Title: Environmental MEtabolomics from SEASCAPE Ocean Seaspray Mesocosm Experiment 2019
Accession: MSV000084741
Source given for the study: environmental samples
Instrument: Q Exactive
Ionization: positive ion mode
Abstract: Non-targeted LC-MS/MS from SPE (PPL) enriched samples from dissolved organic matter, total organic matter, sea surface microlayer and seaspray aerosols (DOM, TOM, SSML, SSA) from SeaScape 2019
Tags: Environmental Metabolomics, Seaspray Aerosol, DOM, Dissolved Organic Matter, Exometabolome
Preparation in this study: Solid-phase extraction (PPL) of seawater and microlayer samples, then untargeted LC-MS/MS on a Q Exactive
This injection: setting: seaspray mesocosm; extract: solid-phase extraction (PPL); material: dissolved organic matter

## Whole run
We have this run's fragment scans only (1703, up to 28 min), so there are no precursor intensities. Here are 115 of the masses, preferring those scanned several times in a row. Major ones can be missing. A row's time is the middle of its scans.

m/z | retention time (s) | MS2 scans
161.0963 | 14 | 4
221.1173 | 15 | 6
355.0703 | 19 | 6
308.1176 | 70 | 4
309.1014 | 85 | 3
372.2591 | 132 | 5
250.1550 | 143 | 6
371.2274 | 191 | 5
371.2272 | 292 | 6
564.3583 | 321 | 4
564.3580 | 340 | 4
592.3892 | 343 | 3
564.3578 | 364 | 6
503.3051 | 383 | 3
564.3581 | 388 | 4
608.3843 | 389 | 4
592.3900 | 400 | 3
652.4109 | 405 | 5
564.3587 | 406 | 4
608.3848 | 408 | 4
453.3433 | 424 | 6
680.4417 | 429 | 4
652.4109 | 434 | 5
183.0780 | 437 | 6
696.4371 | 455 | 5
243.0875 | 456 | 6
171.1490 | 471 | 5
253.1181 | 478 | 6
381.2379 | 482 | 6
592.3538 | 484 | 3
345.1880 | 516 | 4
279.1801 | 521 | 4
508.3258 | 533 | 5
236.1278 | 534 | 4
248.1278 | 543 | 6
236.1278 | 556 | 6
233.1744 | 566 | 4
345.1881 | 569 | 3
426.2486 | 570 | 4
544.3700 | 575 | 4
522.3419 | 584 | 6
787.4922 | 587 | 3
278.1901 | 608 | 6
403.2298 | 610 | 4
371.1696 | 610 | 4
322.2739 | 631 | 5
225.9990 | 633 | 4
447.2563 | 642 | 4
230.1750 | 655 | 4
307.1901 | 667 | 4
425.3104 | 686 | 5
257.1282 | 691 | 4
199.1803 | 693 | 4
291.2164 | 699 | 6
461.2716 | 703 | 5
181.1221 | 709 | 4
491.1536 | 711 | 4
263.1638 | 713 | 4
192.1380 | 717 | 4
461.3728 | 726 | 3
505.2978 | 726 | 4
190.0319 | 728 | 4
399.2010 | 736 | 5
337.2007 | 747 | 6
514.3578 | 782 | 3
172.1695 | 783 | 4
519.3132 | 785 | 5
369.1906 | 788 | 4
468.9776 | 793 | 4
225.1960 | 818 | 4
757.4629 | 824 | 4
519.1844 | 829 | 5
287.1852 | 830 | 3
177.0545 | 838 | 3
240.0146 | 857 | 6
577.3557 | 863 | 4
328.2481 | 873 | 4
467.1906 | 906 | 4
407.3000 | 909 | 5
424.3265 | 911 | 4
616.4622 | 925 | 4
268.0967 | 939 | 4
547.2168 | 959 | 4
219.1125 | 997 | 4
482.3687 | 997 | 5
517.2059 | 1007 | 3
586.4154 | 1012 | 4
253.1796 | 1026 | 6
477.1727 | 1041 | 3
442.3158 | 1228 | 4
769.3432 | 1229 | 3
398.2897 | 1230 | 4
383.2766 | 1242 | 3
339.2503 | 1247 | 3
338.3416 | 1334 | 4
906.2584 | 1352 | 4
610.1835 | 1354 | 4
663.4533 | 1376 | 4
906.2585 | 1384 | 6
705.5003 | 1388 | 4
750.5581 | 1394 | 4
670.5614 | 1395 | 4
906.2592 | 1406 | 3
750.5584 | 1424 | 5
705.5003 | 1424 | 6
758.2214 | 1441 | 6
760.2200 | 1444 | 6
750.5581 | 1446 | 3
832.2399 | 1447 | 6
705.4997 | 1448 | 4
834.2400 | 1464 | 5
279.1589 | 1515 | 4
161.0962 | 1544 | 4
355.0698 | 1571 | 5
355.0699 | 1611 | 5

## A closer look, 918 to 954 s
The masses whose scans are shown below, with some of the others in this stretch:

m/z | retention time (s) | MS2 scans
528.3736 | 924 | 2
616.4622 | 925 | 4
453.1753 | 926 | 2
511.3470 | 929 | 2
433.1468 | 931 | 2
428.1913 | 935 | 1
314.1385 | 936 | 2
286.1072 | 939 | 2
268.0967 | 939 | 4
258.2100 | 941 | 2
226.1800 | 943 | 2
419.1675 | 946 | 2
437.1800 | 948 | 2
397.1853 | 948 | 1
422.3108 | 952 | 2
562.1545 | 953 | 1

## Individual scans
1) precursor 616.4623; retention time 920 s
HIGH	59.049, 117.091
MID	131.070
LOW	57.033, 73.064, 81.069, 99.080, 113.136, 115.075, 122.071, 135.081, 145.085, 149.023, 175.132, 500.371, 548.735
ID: Likely PPG (10), CC(O)COC(C)COC(C)COC(C)COC(C)COC(C)COC(C)COC(C)COC(C)COC(C)CO (C30H62O11, [M+NH4]+).
Annotated peaks:
  m/z 57.033 C3H5O+
  m/z 59.049 C3H7O+
  m/z 73.064 C4H9O+
  m/z 81.069 C6H9+
  m/z 115.075 C6H11O2+
  m/z 117.091 C6H13O2+
  m/z 131.070 C6H11O3+
  m/z 145.085 C7H13O3+
  m/z 149.023 C8H5O3+
  m/z 175.132 C9H19O3+
Structure candidates for C30H62O11 [M+NH4]+, most likely first:
  PPG (10), CC(O)COC(C)COC(C)COC(C)COC(C)COC(C)COC(C)COC(C)COC(C)COC(C)CO, p=79%
  CC(O)COC(C)COC(C)COC(C)COC(C)COCC(C)OCC(C)OCC(C)OCC(C)OCC(C)O, p=6%
  other, p=15%

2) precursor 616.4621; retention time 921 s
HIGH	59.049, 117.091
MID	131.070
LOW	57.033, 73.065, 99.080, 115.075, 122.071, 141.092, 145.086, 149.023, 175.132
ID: Likely PPG (10), CC(O)COC(C)COC(C)COC(C)COC(C)COC(C)COC(C)COC(C)COC(C)COC(C)CO (C30H62O11, [M+NH4]+).
Annotated peaks:
  m/z 57.033 C3H5O+
  m/z 59.049 C3H7O+
  m/z 73.065 C4H9O+
  m/z 99.080 C6H11O+
  m/z 115.075 C6H11O2+
  m/z 117.091 C6H13O2+
  m/z 131.070 C6H11O3+
  m/z 145.086 C7H13O3+
  m/z 149.023 C8H5O3+
  m/z 175.132 C9H19O3+
Structure candidates for C30H62O11 [M+NH4]+, most likely first:
  PPG (10), CC(O)COC(C)COC(C)COC(C)COC(C)COC(C)COC(C)COC(C)COC(C)COC(C)CO, p=80%
  CC(O)COC(C)COC(C)COC(C)COC(C)COCC(C)OCC(C)OCC(C)OCC(C)OCC(C)O, p=6%
  other, p=14%

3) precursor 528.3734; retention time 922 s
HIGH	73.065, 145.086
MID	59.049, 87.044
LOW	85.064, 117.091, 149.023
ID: Likely formula C25H50O10 ([M+NH4]+, ion C25H54NO10+).
Annotated peaks:
  m/z 59.049 C3H7O+
  m/z 73.065 C4H9O+
  m/z 87.044 C4H7O2+
  m/z 117.091 C6H13O2+
  m/z 145.086 C7H13O3+
  m/z 149.023 C8H5O3+

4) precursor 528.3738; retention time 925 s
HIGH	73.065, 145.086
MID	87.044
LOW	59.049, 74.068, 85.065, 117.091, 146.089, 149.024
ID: Likely formula C25H50O10 ([M+NH4]+, ion C25H54NO10+).
Annotated peaks:
  m/z 59.049 C3H7O+
  m/z 73.065 C4H9O+
  m/z 87.044 C4H7O2+
  m/z 145.086 C7H13O3+

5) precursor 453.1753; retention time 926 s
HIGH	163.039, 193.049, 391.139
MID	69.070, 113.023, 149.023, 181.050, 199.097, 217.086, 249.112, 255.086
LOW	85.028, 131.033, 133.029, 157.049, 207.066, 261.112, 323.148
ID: Likely formula C22H28O10 ([M+H]+, ion C22H29O10+).
Annotated peaks:
  m/z 69.070 C5H9+
  m/z 113.023 C5H5O3+
  m/z 133.029 C8H5O2+
  m/z 149.023 C8H5O3+
  m/z 163.039 C9H7O3+
  m/z 181.050 C9H9O4+
  m/z 193.049 C10H9O4+
  m/z 199.097 C10H15O4+
  m/z 207.066 C11H11O4+
  m/z 217.086 C13H13O3+
  m/z 249.112 C14H17O4+
  m/z 255.086 C12H15O6+
  m/z 261.112 C15H17O4+
  m/z 323.148 C17H23O6+
  m/z 391.139 C20H23O8+ (loss of C2H6O2)

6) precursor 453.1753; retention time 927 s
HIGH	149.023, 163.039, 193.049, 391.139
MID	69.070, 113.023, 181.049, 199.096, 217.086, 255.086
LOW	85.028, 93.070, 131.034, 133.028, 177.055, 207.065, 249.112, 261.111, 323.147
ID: Likely formula C22H28O10 ([M+H]+, ion C22H29O10+).
Annotated peaks:
  m/z 69.070 C5H9+
  m/z 85.028 C4H5O2+
  m/z 113.023 C5H5O3+
  m/z 133.028 C8H5O2+
  m/z 149.023 C8H5O3+
  m/z 163.039 C9H7O3+
  m/z 181.049 C9H9O4+
  m/z 193.049 C10H9O4+
  m/z 199.096 C10H15O4+
  m/z 207.065 C11H11O4+
  m/z 217.086 C13H13O3+
  m/z 249.112 C14H17O4+
  m/z 255.086 C12H15O6+
  m/z 261.111 C15H17O4+
  m/z 391.139 C20H23O8+ (loss of C2H6O2)

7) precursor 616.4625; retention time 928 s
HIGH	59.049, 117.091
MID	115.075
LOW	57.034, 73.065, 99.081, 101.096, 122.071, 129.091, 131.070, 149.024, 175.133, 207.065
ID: Likely PPG (10), CC(O)COC(C)COC(C)COC(C)COC(C)COC(C)COC(C)COC(C)COC(C)COC(C)CO (C30H62O11, [M+NH4]+). Likely class: Organooxygen compounds.
Annotated peaks:
  m/z 57.034 C3H5O+
  m/z 59.049 C3H7O+
  m/z 73.065 C4H9O+
  m/z 99.081 C6H11O+
  m/z 101.096 C6H13O+
  m/z 115.075 C6H11O2+
  m/z 117.091 C6H13O2+
  m/z 129.091 C7H13O2+
  m/z 131.070 C6H11O3+
  m/z 149.024 C8H5O3+
  m/z 175.133 C9H19O3+
  m/z 207.065 C11H11O4+
Structure candidates for C30H62O11 [M+NH4]+, most likely first:
  PPG (10), CC(O)COC(C)COC(C)COC(C)COC(C)COC(C)COC(C)COC(C)COC(C)COC(C)CO, p=80%
  CC(O)COC(C)COC(C)COC(C)COC(C)COCC(C)OCC(C)OCC(C)OCC(C)OCC(C)O, p=6%
  other, p=14%

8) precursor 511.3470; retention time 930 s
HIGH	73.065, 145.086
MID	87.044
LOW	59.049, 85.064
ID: Ion formula probably C25H51O10+. Another ion of the same compound would help confirm this.
Annotated peaks:
  m/z 73.065 C4H9O+
  m/z 87.044 C4H7O2+
  m/z 145.086 C7H13O3+

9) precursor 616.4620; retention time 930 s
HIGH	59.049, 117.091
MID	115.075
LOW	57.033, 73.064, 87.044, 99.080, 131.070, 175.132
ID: Likely PPG (10), CC(O)COC(C)COC(C)COC(C)COC(C)COC(C)COC(C)COC(C)COC(C)COC(C)CO (C30H62O11, [M+NH4]+).
Annotated peaks:
  m/z 57.033 C3H5O+
  m/z 59.049 C3H7O+
  m/z 73.064 C4H9O+
  m/z 87.044 C4H7O2+
  m/z 99.080 C6H11O+
  m/z 115.075 C6H11O2+
  m/z 117.091 C6H13O2+
  m/z 131.070 C6H11O3+
  m/z 175.132 C9H19O3+
Structure candidates for C30H62O11 [M+NH4]+, most likely first:
  PPG (10), CC(O)COC(C)COC(C)COC(C)COC(C)COC(C)COC(C)COC(C)COC(C)COC(C)CO, p=81%
  CC(O)COC(C)COC(C)COC(C)COC(C)COCC(C)OCC(C)OCC(C)OCC(C)OCC(C)O, p=6%
  other, p=13%

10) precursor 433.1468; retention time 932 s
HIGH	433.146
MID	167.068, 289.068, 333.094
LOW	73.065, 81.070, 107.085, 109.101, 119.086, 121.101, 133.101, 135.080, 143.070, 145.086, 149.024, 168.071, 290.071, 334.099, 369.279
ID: Ion formula probably C20H26NaO9+.
Annotated peaks:
  m/z 73.065 C4H9O+
  m/z 81.070 C6H9+
  m/z 107.085 C8H11+
  m/z 109.101 C8H13+
  m/z 119.086 C9H11+
  m/z 121.101 C9H13+
  m/z 135.080 C9H11O+
  m/z 143.070 C7H11O3+
  m/z 145.086 C7H13O3+
  m/z 149.024 C8H5O3+
  m/z 167.068 C7H12NaO3+
  m/z 289.068 C13H14NaO6+
  m/z 333.094 C15H18NaO7+
  m/z 433.146 C20H26NaO9+ precursor

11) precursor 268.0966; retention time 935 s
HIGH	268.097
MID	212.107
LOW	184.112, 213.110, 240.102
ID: Composition C16H14NO3+; not identified further.
Annotated peaks:
  m/z 184.112 C13H14N+ (loss of C3O3)
  m/z 212.107 C14H14NO+ (loss of C2O2)
  m/z 240.102 C15H14NO2+ (loss of CO)
  m/z 268.097 C16H14NO3+ precursor

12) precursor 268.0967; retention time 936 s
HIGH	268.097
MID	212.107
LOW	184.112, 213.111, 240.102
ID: Composition C16H14NO3+; not identified further.
Annotated peaks:
  m/z 184.112 C13H14N+ (loss of C3O3)
  m/z 212.107 C14H14NO+ (loss of C2O2)
  m/z 240.102 C15H14NO2+ (loss of CO)
  m/z 268.097 C16H14NO3+ precursor

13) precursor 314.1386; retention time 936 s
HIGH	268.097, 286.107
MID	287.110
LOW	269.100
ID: Likely Coumarin 314, CCOC(=O)c1cc2cc3c4c(c2oc1=O)CCCN4CCC3 (C18H19NO4, [M+H]+). Likely class: Coumarins and derivatives.
Annotated peaks:
  m/z 268.097 C16H14NO3+ (loss of C2H6O)
  m/z 286.107 C16H16NO4+ (loss of C2H4)
Structure candidates for C18H19NO4 [M+H]+, most likely first:
  Coumarin 314, CCOC(=O)c1cc2cc3c4c(c2oc1=O)CCCN4CCC3, p=86%
  other, p=14%

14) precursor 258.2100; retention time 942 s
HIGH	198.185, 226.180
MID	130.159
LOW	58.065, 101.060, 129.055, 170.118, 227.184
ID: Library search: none. No confident formula.

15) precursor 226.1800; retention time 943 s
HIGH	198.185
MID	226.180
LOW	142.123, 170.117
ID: Composition C13H24NO2+; not identified further.
Annotated peaks:
  m/z 142.123 C8H16NO+ (loss of C5H8O)
  m/z 170.117 C9H16NO2+ (loss of C4H8)
  m/z 198.185 C12H24NO+ (loss of CO)
  m/z 226.180 C13H24NO2+ precursor

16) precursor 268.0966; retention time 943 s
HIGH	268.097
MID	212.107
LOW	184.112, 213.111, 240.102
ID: Composition C16H14NO3+; not identified further.
Annotated peaks:
  m/z 184.112 C13H14N+ (loss of C3O3)
  m/z 212.107 C14H14NO+ (loss of C2O2)
  m/z 240.102 C15H14NO2+ (loss of CO)
  m/z 268.097 C16H14NO3+ precursor

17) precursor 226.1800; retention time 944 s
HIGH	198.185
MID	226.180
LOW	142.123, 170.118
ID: Composition C13H24NO2+; not identified further.
Annotated peaks:
  m/z 142.123 C8H16NO+ (loss of C5H8O)
  m/z 170.118 C9H16NO2+ (loss of C4H8)
  m/z 198.185 C12H24NO+ (loss of CO)
  m/z 226.180 C13H24NO2+ precursor

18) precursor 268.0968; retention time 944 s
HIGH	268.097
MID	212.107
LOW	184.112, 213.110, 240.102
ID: Composition C16H14NO3+; not identified further.
Annotated peaks:
  m/z 184.112 C13H14N+ (loss of C3O3)
  m/z 212.107 C14H14NO+ (loss of C2O2)
  m/z 240.102 C15H14NO2+ (loss of CO)
  m/z 268.097 C16H14NO3+ precursor

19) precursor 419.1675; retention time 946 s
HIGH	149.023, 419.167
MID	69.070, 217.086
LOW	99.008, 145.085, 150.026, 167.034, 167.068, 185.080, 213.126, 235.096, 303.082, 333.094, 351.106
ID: Ion formula probably C20H28NaO8+. A better scan would help confirm this.
Annotated peaks:
  m/z 69.070 C5H9+
  m/z 99.008 C4H3O3+
  m/z 149.023 C8H5O3+
  m/z 167.034 C8H7O4+
  m/z 167.068 C7H12NaO3+
  m/z 217.086 C13H13O3+
  m/z 235.096 C13H15O4+
  m/z 333.094 C15H18NaO7+ (loss of C5H10O)
  m/z 419.167 C20H28NaO8+ precursor

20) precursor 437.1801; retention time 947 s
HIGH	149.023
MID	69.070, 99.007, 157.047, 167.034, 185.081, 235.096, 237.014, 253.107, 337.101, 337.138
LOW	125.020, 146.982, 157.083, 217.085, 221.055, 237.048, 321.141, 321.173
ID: Composition C22H29O9+; not identified further.
Annotated peaks:
  m/z 69.070 C5H9+
  m/z 99.007 C4H3O3+
  m/z 149.023 C8H5O3+
  m/z 167.034 C8H7O4+
  m/z 185.081 C9H13O4+
  m/z 217.085 C13H13O3+
  m/z 235.096 C13H15O4+
  m/z 253.107 C13H17O5+
Structure candidates for C22H28O9 [M+H]+, most likely first:
  CC(C)(CO)COC(=O)c1ccc(C(=O)OCC(C)(C)COC(=O)C=CC(=O)O)cc1 (in silico), p=13%
  other, p=87%

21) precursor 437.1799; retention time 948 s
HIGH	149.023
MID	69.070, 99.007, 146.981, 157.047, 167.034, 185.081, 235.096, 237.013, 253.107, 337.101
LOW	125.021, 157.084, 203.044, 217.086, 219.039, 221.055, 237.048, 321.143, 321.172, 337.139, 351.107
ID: Ion formula probably C22H29O9+. Another ion of the same compound would help confirm this.
Annotated peaks:
  m/z 69.070 C5H9+
  m/z 99.007 C4H3O3+
  m/z 149.023 C8H5O3+
  m/z 167.034 C8H7O4+
  m/z 185.081 C9H13O4+
  m/z 217.086 C13H13O3+
  m/z 235.096 C13H15O4+
  m/z 253.107 C13H17O5+

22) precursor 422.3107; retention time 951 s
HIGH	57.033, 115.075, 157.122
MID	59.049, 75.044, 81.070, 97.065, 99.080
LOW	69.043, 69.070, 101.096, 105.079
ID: Likely formula C21H40O7 ([M+NH4]+, ion C21H44NO7+).
Annotated peaks:
  m/z 57.033 C3H5O+
  m/z 59.049 C3H7O+
  m/z 69.070 C5H9+
  m/z 75.044 C3H7O2+
  m/z 81.070 C6H9+
  m/z 97.065 C6H9O+
  m/z 99.080 C6H11O+
  m/z 101.096 C6H13O+
  m/z 115.075 C6H11O2+
  m/z 157.122 C9H17O2+

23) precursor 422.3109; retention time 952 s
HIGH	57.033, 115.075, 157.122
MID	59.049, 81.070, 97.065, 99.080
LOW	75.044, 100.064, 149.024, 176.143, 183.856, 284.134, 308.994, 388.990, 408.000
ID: Likely formula C21H40O7 ([M+NH4]+, ion C21H44NO7+).
Annotated peaks:
  m/z 57.033 C3H5O+
  m/z 59.049 C3H7O+
  m/z 81.070 C6H9+
  m/z 97.065 C6H9O+
  m/z 99.080 C6H11O+
  m/z 115.075 C6H11O2+
  m/z 149.024 C8H5O3+
  m/z 157.122 C9H17O2+

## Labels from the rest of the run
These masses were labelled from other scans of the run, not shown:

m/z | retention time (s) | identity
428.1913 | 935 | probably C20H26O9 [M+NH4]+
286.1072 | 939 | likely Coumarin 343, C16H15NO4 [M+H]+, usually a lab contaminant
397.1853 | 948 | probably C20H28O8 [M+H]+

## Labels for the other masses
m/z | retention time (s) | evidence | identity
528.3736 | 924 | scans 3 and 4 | probably C25H50O10 [M+NH4]+
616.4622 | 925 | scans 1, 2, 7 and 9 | likely PPG (10), C30H62O11 [M+NH4]+, usually a lab contaminant
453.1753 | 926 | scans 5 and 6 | probably C22H28O10 [M+H]+
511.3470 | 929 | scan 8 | tentatively C25H51O10+
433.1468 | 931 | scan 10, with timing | probably [M+Na]+ of the molecule that gives 428.1913 (C20H26O9)
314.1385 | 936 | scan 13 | likely Coumarin 314, C18H19NO4 [M+H]+, usually a lab contaminant
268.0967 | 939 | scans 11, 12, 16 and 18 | C16H14NO3+
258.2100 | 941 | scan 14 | unlabelled
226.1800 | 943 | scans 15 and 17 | C13H24NO2+
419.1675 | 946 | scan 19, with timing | probably [M+Na]+ of the molecule that gives 397.1853 (C20H28O8)
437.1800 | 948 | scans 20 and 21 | C22H29O9+
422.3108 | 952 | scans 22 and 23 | probably C21H40O7 [M+NH4]+
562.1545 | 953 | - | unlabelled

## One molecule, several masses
- At 935 s, 2 masses probably come from one molecule, C20H26O9: 428.1913 [M+NH4]+ and 433.1468 [M+Na]+.
- At 948 s, 2 masses probably come from one molecule, C20H28O8: 397.1853 [M+H]+ and 419.1675 [M+Na]+.